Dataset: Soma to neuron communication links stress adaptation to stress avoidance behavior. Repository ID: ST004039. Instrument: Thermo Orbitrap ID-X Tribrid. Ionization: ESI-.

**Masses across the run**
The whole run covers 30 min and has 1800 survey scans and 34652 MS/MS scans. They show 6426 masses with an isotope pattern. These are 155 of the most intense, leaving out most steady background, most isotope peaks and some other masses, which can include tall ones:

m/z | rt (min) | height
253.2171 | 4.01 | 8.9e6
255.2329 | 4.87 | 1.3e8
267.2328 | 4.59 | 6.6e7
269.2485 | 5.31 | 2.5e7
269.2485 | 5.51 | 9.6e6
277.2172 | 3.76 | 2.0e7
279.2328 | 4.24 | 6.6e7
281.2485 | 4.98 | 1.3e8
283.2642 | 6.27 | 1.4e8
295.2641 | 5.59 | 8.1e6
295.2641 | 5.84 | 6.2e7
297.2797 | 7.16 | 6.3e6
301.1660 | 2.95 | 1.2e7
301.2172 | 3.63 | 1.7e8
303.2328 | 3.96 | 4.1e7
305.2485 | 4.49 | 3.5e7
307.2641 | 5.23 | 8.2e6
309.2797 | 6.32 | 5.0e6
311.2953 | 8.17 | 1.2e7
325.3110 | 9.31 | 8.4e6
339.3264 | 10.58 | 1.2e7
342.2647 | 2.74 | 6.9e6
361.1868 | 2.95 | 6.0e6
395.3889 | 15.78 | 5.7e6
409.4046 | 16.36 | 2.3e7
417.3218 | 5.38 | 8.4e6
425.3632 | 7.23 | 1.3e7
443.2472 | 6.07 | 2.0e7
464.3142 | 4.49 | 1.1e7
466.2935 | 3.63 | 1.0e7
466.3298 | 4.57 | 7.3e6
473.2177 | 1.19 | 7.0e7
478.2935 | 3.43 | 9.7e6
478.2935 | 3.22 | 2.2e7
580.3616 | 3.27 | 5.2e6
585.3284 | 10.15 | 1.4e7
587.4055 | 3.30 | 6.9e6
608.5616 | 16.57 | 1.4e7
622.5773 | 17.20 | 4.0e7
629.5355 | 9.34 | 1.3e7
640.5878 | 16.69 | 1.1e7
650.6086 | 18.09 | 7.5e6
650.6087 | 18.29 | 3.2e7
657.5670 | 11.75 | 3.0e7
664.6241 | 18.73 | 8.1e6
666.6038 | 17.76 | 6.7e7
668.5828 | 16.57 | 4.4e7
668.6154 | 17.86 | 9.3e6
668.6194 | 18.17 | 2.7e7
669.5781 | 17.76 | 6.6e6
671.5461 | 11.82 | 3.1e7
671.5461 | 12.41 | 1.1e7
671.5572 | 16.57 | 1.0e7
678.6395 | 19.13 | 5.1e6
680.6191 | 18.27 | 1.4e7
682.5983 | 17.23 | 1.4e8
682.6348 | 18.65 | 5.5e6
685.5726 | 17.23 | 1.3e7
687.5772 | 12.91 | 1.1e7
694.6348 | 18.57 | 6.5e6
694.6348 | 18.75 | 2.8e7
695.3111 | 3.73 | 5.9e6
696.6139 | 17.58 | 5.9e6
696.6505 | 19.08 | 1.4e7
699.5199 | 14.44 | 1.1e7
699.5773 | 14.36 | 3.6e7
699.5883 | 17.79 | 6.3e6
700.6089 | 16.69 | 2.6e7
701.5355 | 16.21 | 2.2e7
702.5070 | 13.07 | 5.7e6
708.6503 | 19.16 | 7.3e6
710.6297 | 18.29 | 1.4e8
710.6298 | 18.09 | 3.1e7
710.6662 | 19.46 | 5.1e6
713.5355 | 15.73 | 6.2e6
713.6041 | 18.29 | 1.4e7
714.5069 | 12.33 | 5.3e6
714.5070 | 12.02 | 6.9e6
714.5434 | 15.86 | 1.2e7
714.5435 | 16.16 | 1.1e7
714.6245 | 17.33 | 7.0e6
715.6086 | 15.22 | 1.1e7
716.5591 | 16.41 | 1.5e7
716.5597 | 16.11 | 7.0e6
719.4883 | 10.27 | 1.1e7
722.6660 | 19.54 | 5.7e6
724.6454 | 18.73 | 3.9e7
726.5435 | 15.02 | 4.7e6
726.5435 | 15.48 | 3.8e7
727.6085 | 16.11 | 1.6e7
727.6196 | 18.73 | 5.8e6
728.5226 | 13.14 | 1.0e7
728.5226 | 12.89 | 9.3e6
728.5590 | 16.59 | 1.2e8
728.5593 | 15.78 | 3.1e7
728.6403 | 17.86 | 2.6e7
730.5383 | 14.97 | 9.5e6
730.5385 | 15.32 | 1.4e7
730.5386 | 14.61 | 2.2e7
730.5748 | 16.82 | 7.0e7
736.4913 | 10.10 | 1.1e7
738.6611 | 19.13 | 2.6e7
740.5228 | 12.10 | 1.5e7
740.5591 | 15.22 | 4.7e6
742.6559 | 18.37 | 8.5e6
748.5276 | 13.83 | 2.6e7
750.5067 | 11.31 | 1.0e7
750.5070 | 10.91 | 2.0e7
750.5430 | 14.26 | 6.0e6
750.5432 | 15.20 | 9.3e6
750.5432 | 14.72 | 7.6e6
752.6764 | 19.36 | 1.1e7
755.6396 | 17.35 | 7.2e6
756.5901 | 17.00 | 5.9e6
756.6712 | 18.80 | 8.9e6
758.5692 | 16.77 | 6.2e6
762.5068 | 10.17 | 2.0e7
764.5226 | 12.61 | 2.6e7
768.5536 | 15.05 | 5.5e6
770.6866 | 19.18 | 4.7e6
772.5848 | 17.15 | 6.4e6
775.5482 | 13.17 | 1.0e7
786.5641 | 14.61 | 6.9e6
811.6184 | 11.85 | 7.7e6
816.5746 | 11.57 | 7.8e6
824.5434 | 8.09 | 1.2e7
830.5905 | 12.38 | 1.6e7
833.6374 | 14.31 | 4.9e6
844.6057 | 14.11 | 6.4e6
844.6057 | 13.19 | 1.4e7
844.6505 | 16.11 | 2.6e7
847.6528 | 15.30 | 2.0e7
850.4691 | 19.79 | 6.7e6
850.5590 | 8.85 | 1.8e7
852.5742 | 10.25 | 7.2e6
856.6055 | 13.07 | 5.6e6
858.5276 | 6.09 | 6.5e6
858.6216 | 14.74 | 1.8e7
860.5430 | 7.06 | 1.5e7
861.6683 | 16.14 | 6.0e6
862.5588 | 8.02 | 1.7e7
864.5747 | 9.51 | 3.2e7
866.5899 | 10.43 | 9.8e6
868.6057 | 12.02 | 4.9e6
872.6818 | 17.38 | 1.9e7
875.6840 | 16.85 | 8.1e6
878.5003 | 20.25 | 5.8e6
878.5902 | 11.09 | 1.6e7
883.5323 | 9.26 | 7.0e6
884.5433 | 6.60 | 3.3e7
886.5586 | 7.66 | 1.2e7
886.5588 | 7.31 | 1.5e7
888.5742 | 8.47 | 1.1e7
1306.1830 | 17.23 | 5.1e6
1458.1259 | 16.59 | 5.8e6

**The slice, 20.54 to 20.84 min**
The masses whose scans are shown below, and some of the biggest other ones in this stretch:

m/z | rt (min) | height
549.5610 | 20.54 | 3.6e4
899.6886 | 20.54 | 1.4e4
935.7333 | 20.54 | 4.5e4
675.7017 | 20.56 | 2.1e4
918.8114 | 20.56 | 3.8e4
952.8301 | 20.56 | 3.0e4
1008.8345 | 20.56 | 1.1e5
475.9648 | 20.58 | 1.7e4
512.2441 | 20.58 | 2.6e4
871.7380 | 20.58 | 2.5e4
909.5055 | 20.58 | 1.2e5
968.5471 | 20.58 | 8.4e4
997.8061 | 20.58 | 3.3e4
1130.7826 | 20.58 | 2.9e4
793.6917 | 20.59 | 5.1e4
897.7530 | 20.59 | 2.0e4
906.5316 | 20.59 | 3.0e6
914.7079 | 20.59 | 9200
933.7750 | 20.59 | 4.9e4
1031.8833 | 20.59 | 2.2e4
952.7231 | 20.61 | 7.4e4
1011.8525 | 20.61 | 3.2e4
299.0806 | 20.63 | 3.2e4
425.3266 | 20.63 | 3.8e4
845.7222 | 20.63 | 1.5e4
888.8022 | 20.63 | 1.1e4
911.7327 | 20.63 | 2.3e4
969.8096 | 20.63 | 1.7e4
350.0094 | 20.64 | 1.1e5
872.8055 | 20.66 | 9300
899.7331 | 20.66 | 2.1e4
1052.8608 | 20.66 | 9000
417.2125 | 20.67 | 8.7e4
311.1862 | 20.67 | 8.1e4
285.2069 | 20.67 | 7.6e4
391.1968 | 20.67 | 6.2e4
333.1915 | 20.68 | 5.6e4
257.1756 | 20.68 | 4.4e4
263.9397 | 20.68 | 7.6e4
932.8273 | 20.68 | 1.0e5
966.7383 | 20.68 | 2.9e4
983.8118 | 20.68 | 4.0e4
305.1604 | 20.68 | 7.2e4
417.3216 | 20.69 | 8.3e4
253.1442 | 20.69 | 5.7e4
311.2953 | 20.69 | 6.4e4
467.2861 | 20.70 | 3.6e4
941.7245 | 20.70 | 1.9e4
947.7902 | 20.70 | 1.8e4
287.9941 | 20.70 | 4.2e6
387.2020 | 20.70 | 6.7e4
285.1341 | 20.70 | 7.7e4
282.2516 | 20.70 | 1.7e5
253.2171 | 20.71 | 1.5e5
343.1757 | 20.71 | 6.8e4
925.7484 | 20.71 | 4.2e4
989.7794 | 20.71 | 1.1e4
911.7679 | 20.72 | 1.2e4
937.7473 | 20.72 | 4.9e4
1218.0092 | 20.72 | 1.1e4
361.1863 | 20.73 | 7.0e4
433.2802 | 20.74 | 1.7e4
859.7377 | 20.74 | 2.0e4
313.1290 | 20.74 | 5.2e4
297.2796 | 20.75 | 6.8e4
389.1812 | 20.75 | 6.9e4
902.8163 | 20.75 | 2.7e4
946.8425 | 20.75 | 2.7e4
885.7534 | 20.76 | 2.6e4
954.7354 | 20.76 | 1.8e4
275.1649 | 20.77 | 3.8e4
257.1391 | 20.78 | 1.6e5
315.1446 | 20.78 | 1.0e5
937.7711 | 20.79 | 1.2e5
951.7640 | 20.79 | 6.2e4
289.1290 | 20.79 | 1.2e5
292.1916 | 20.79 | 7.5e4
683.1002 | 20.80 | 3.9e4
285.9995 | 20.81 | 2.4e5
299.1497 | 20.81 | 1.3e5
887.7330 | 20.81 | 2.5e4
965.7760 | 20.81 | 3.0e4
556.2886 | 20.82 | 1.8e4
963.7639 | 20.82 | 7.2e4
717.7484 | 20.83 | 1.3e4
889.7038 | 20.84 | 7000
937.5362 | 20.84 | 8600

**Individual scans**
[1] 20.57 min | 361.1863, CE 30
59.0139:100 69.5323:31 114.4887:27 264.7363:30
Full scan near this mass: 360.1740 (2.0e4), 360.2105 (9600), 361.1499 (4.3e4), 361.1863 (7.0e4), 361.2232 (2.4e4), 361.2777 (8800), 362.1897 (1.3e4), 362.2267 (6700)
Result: The ion is C17H29O8-. A better scan would help confirm this. Confidence 0.94. The spectrum may be mixed.
Annotated peaks:
- m/z 59.0139 C2H3O2-

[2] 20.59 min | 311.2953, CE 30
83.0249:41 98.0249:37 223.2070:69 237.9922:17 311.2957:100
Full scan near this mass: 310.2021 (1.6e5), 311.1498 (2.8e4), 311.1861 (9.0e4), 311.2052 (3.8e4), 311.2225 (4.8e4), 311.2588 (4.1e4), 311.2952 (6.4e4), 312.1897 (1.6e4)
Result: Best ion formula, uncertain: C20H39O2-. The spectrum may be mixed.

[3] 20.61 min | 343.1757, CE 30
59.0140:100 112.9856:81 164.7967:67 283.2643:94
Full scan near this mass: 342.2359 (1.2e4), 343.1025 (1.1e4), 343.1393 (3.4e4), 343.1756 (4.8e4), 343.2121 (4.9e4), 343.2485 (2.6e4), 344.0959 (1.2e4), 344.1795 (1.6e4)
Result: Best ion formula, uncertain: C17H27O7-. Some main peaks are unassigned, so the spectrum may be mixed. The spectrum may be mixed.

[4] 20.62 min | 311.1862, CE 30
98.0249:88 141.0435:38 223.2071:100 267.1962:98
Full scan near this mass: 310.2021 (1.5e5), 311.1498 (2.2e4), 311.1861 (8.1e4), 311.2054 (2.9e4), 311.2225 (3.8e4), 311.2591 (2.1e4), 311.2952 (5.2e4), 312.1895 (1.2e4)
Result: Best ion formula, uncertain: C17H27O5-. Confidence 0.64. The spectrum may be mixed.
Annotated peaks:
- m/z 223.2071 C15H27O-
- m/z 267.1962 C16H27O3-
Possible structures for C17H28O5 [M-H]- (probability):
- COC(C)(C)CCCC(C)CC=C(C(=O)O)C(C)=CC(=O)O: 0.36
- something else: 0.64

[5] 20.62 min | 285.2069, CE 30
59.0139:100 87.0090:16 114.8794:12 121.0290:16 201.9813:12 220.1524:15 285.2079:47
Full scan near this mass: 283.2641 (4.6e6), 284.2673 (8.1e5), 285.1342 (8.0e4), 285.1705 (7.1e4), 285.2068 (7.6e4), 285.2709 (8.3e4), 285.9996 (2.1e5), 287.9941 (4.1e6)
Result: The ion is C16H29O4-. Confidence 1.00.
Annotated peaks:
- m/z 59.0139 C2H3O2-
- m/z 87.0090 C3H3O3-
- m/z 121.0290 C7H5O2-
- m/z 285.2079 precursor

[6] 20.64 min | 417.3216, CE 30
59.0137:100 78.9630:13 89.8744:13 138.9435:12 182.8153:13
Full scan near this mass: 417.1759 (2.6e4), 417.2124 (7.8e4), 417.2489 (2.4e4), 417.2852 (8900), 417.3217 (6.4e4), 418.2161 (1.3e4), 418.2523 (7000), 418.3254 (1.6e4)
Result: The ion is C23H45O6-. Confidence 0.96.
Annotated peaks:
- m/z 59.0137 C2H3O2-

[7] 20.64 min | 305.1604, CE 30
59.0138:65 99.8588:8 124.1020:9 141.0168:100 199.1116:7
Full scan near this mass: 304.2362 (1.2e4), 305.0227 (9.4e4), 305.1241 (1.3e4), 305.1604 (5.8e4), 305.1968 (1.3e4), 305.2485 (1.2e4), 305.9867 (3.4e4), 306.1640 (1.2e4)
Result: Best ion formula, uncertain: C14H25O7-. A better scan would help confirm this. Some main peaks are unassigned, so the spectrum may be mixed. The spectrum may be mixed.

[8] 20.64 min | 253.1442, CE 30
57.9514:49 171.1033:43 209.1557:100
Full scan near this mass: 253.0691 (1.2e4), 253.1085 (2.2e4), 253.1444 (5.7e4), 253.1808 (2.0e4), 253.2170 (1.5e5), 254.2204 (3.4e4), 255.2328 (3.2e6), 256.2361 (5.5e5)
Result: The ion is C14H21O4-. A better scan would help confirm this. The spectrum may be mixed.

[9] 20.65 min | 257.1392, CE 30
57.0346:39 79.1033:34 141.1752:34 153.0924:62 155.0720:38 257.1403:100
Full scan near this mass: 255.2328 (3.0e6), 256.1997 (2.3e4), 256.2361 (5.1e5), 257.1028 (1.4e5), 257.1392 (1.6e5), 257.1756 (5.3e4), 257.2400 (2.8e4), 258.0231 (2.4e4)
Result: Best ion formula, uncertain: C13H21O5-. Confidence 0.72. The spectrum may be mixed.
Annotated peaks:
- m/z 57.0346 C3H5O-
- m/z 153.0924 C9H13O2-
- m/z 155.0720 C8H11O3-
- m/z 257.1403 precursor

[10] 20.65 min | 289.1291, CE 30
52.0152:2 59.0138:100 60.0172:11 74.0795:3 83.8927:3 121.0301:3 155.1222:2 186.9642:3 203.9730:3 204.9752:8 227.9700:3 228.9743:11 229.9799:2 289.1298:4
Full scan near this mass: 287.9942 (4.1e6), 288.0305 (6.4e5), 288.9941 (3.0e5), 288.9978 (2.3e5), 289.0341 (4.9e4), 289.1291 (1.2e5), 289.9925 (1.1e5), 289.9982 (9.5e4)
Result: Best ion formula, uncertain: C13H21O7-. This ion alone may not settle the call. Confidence 0.78. The spectrum may be mixed.
Annotated peaks:
- m/z 59.0138 C2H3O2-
- m/z 289.1298 precursor

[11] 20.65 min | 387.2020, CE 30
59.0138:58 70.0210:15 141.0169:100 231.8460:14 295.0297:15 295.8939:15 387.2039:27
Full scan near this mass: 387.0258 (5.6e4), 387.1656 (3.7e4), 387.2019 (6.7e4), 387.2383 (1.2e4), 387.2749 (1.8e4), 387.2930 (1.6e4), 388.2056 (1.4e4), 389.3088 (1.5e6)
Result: Best ion formula, uncertain: C19H31O8-. This ion alone may not settle the call. Some main peaks are unassigned, so the spectrum may be mixed. The spectrum may be mixed.

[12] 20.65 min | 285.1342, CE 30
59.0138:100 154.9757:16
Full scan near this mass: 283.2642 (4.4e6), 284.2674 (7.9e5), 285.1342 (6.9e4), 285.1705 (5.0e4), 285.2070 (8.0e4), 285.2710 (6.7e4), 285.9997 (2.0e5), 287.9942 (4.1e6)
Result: The ion is C14H21O6-. A better scan would help confirm this. Confidence 0.96. The spectrum may be mixed.
Annotated peaks:
- m/z 59.0138 C2H3O2-

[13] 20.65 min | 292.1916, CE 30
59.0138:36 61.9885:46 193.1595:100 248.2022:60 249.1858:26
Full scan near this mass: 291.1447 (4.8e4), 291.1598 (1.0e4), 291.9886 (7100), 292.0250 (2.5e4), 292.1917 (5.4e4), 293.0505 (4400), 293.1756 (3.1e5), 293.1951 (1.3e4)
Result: The ion is C17H26NO3-. A better scan would help confirm this. Confidence 0.94.
Annotated peaks:
- m/z 59.0138 C2H3O2-
- m/z 193.1595 C13H21O-
- m/z 248.2022 C16H26NO-
- m/z 249.1858 C16H25O2-

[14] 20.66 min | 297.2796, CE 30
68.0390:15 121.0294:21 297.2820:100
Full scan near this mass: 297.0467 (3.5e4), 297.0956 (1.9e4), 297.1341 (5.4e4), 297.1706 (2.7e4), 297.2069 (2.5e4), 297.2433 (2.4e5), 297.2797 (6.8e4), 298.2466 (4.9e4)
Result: Best ion formula, uncertain: C19H37O2-. A better scan would help confirm this. The spectrum may be mixed.

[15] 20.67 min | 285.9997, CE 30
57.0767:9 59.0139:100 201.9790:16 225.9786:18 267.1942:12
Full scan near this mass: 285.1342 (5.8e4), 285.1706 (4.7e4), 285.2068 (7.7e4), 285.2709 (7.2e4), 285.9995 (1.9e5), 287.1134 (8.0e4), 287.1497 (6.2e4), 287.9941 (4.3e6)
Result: Ranked ion formulas (unconfirmed): C6H10ClN3O6P- 0.22; C7H10Cl2N3O5- 0.17; C14H8NO2S2- 0.13. The spectrum may be mixed.

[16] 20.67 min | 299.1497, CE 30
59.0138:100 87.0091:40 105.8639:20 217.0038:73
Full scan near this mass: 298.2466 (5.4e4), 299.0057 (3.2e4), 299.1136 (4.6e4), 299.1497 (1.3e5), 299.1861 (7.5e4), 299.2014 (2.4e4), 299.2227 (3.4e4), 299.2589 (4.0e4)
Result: Best ion formula, uncertain: C15H23O6-. A better scan would help confirm this. Confidence 0.75. The spectrum may be mixed.
Annotated peaks:
- m/z 59.0138 C2H3O2-
- m/z 87.0091 C3H3O3-

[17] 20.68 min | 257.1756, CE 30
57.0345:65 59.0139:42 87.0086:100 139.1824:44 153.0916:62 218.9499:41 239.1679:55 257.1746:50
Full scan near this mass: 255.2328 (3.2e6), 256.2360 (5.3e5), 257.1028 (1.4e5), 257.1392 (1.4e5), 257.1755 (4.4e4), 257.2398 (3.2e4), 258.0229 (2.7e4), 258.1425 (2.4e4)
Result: The ion is C14H25O4-. Confidence 0.99.
Annotated peaks:
- m/z 57.0345 C3H5O-
- m/z 59.0139 C2H3O2-
- m/z 87.0086 C3H3O3-
- m/z 153.0916 C9H13O2-
- m/z 257.1746 precursor

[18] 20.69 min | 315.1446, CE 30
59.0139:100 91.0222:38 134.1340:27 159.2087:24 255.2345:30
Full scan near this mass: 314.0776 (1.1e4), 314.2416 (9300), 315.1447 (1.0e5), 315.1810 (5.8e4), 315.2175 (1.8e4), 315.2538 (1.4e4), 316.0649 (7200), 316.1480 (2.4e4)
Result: Best ion formula, uncertain: C15H23O7-. A better scan would help confirm this. The spectrum may be mixed.

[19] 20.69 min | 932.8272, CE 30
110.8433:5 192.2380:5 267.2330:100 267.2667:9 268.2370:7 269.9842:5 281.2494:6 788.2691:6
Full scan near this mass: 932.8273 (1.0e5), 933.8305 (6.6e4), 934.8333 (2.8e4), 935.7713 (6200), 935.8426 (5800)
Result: Best ion formula, uncertain: C58H110NO7-. Confidence 0.66.
Annotated peaks:
- m/z 267.2330 C17H31O2-
- m/z 281.2494 C18H33O2-

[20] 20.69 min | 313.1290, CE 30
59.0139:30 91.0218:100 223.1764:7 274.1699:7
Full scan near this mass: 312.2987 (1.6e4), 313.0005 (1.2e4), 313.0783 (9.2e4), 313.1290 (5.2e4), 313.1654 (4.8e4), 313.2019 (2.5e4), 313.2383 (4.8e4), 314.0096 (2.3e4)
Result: Best ion formula, uncertain: C15H21O7-. This ion alone may not settle the call. Some main peaks are unassigned, so the spectrum may be mixed. The spectrum may be mixed.

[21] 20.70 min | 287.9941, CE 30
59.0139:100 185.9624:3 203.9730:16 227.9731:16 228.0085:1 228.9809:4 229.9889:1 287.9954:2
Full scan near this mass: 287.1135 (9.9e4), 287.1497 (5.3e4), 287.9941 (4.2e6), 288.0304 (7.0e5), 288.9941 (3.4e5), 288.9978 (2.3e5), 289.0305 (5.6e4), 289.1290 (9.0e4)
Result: Ranked ion formulas (unconfirmed): C6H11NO8PS- 0.49. Mass differences fit C2H4O2 to 227.9731.

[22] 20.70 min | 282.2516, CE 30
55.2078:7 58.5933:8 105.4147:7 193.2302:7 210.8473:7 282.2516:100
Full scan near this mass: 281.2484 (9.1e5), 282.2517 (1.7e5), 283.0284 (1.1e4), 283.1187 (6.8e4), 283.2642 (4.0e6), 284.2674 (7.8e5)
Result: Best ion formula, uncertain: C18H33O2-. The selected precursor is its M+1 isotope peak.

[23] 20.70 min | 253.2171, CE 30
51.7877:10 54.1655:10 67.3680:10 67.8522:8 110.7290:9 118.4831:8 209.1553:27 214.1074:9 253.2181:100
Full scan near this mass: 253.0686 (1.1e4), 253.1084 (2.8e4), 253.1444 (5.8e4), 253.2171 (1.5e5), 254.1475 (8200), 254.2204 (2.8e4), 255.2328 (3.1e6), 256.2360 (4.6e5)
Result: The ion is C16H29O2-. A better scan would help confirm this.

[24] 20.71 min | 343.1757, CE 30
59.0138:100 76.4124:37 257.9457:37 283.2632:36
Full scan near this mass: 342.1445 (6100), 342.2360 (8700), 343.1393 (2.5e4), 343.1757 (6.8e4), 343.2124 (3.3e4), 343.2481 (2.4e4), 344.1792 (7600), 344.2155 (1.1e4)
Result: Best ion formula, uncertain: C17H27O7-. Some main peaks are unassigned, so the spectrum may be mixed. The spectrum may be mixed.

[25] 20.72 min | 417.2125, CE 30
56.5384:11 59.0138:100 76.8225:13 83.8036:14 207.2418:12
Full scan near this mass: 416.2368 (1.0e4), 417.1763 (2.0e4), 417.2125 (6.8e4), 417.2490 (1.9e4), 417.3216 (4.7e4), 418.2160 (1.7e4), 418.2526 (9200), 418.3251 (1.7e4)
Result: The ion is C20H33O9-. A better scan would help confirm this. Confidence 0.95. The spectrum may be mixed.
Annotated peaks:
- m/z 59.0138 C2H3O2-

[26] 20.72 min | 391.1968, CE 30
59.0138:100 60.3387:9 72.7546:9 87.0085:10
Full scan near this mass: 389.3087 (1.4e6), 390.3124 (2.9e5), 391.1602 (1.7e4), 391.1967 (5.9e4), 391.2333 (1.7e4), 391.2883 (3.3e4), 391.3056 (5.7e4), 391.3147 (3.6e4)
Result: Best ion formula, uncertain: C18H31O9-. Confidence 0.81. The spectrum may be mixed.
Annotated peaks:
- m/z 59.0138 C2H3O2-
- m/z 87.0085 C3H3O3-

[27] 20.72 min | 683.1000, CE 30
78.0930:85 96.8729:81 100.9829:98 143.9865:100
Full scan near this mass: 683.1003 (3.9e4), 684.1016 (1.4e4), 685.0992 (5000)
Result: Reads as inorganic or metal-containing ion. Confidence 0.65.

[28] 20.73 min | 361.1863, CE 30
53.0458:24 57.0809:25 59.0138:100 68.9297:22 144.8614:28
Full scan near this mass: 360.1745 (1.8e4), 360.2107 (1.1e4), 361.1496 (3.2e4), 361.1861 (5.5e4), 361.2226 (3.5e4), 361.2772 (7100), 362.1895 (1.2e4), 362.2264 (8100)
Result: Best ion formula, uncertain: C17H29O8-. Confidence 0.85. The spectrum may be mixed.
Annotated peaks:
- m/z 59.0138 C2H3O2-

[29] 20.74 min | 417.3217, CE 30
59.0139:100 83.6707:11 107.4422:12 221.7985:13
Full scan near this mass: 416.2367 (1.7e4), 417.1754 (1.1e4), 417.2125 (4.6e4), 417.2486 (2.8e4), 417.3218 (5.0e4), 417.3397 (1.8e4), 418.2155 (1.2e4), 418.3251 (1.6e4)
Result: The ion is C23H45O6-. A better scan would help confirm this. Confidence 0.96. The spectrum may be mixed.
Annotated peaks:
- m/z 59.0139 C2H3O2-

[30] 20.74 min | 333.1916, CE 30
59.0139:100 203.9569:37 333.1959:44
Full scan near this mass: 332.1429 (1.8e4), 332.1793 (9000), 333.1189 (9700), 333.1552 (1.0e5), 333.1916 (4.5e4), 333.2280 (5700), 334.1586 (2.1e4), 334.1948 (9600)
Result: The ion is C16H29O7-. A better scan would help confirm this. Confidence 0.92. The spectrum may be mixed.
Annotated peaks:
- m/z 59.0139 C2H3O2-

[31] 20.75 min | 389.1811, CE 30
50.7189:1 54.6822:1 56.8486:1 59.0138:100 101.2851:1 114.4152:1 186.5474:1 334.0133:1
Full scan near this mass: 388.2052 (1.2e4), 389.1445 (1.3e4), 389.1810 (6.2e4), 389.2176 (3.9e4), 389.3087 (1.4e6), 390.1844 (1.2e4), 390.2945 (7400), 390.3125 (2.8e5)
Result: The ion is C18H29O9-. A better scan would help confirm this. Confidence 0.95. The spectrum may be mixed.
Annotated peaks:
- m/z 59.0138 C2H3O2-

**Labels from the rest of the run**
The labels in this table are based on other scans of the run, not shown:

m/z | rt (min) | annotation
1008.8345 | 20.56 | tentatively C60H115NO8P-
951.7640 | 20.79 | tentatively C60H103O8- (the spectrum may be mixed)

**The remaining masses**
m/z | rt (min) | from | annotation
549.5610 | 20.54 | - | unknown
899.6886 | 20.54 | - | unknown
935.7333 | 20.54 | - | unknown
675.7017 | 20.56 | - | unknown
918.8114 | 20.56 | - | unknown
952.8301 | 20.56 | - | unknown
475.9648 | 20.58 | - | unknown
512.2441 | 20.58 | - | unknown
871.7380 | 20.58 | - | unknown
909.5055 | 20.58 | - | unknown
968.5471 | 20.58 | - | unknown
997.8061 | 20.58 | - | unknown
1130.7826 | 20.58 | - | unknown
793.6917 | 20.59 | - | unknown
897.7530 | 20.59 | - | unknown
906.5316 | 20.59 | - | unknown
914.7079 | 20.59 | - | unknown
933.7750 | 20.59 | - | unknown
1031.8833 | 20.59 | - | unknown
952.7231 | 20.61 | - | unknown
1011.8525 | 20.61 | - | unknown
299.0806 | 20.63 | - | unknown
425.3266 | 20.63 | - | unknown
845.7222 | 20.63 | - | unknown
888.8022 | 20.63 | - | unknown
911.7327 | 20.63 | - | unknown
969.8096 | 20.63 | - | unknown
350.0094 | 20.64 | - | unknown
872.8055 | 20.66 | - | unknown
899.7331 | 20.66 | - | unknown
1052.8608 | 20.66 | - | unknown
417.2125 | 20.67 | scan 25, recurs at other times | probably C20H33O9- (the spectrum may be mixed) (perhaps background, or a peak's tail)
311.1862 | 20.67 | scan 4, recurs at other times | tentatively C17H27O5- (the spectrum may be mixed) (perhaps background, or a peak's tail)
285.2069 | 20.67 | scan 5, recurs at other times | C16H29O4- (perhaps background, or a peak's tail)
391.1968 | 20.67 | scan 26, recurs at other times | tentatively C18H31O9- (the spectrum may be mixed) (perhaps background, or a peak's tail)
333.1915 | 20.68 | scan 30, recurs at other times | probably C16H29O7- (the spectrum may be mixed) (perhaps background, or a peak's tail)
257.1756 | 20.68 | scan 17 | C14H25O4-
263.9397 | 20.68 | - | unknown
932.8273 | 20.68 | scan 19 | tentatively C58H110NO7-
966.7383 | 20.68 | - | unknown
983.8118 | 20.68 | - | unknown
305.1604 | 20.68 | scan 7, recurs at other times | tentatively C14H25O7- (the spectrum may be mixed) (perhaps background, or a peak's tail)
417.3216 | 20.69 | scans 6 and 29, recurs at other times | C23H45O6- (perhaps background, or a peak's tail)
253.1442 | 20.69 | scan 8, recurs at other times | probably C14H21O4- (the spectrum may be mixed) (perhaps background, or a peak's tail)
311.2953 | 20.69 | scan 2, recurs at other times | tentatively C20H39O2- (the spectrum may be mixed) (perhaps background, or a peak's tail)
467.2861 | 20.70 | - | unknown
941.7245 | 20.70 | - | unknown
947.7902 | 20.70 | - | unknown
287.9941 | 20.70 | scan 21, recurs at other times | unknown (perhaps background, or a peak's tail)
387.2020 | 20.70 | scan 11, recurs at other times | tentatively C19H31O8- (the spectrum may be mixed) (perhaps background, or a peak's tail)
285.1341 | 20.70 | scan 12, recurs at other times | probably C14H21O6- (the spectrum may be mixed) (perhaps background, or a peak's tail)
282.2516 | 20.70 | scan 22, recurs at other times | perhaps an isotope peak of C18H33O2- (perhaps background, or a peak's tail)
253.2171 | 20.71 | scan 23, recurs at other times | probably C16H29O2- (perhaps background, or a peak's tail)
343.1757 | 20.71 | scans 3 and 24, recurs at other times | tentatively C17H27O7- (the spectrum may be mixed) (perhaps background, or a peak's tail)
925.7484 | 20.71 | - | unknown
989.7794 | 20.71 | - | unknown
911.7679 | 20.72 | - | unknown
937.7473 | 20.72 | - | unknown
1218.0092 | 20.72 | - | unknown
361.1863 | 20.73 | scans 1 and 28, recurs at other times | probably C17H29O8- (the spectrum may be mixed) (perhaps background, or a peak's tail)
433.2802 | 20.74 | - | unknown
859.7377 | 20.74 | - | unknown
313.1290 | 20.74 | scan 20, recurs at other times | tentatively C15H21O7- (the spectrum may be mixed) (perhaps background, or a peak's tail)
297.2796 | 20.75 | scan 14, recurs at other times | tentatively C19H37O2- (the spectrum may be mixed) (perhaps background, or a peak's tail)
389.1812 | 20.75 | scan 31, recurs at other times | probably C18H29O9- (the spectrum may be mixed) (perhaps background, or a peak's tail)
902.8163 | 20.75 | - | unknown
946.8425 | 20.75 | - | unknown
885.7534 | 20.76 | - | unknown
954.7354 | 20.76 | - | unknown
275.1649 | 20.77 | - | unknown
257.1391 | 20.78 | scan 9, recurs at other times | tentatively C13H21O5- (the spectrum may be mixed) (perhaps background, or a peak's tail)
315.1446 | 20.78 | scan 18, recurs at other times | tentatively C15H23O7- (the spectrum may be mixed) (perhaps background, or a peak's tail)
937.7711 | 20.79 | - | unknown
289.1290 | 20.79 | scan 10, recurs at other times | tentatively C13H21O7- (the spectrum may be mixed) (perhaps background, or a peak's tail)
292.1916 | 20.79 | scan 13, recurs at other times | probably C17H26NO3- (perhaps background, or a peak's tail)
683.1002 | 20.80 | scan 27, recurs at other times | probably an inorganic or metal-containing ion (perhaps background, or a peak's tail)
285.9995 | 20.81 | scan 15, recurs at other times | unknown (perhaps background, or a peak's tail)
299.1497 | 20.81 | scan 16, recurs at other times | tentatively C15H23O6- (the spectrum may be mixed) (perhaps background, or a peak's tail)
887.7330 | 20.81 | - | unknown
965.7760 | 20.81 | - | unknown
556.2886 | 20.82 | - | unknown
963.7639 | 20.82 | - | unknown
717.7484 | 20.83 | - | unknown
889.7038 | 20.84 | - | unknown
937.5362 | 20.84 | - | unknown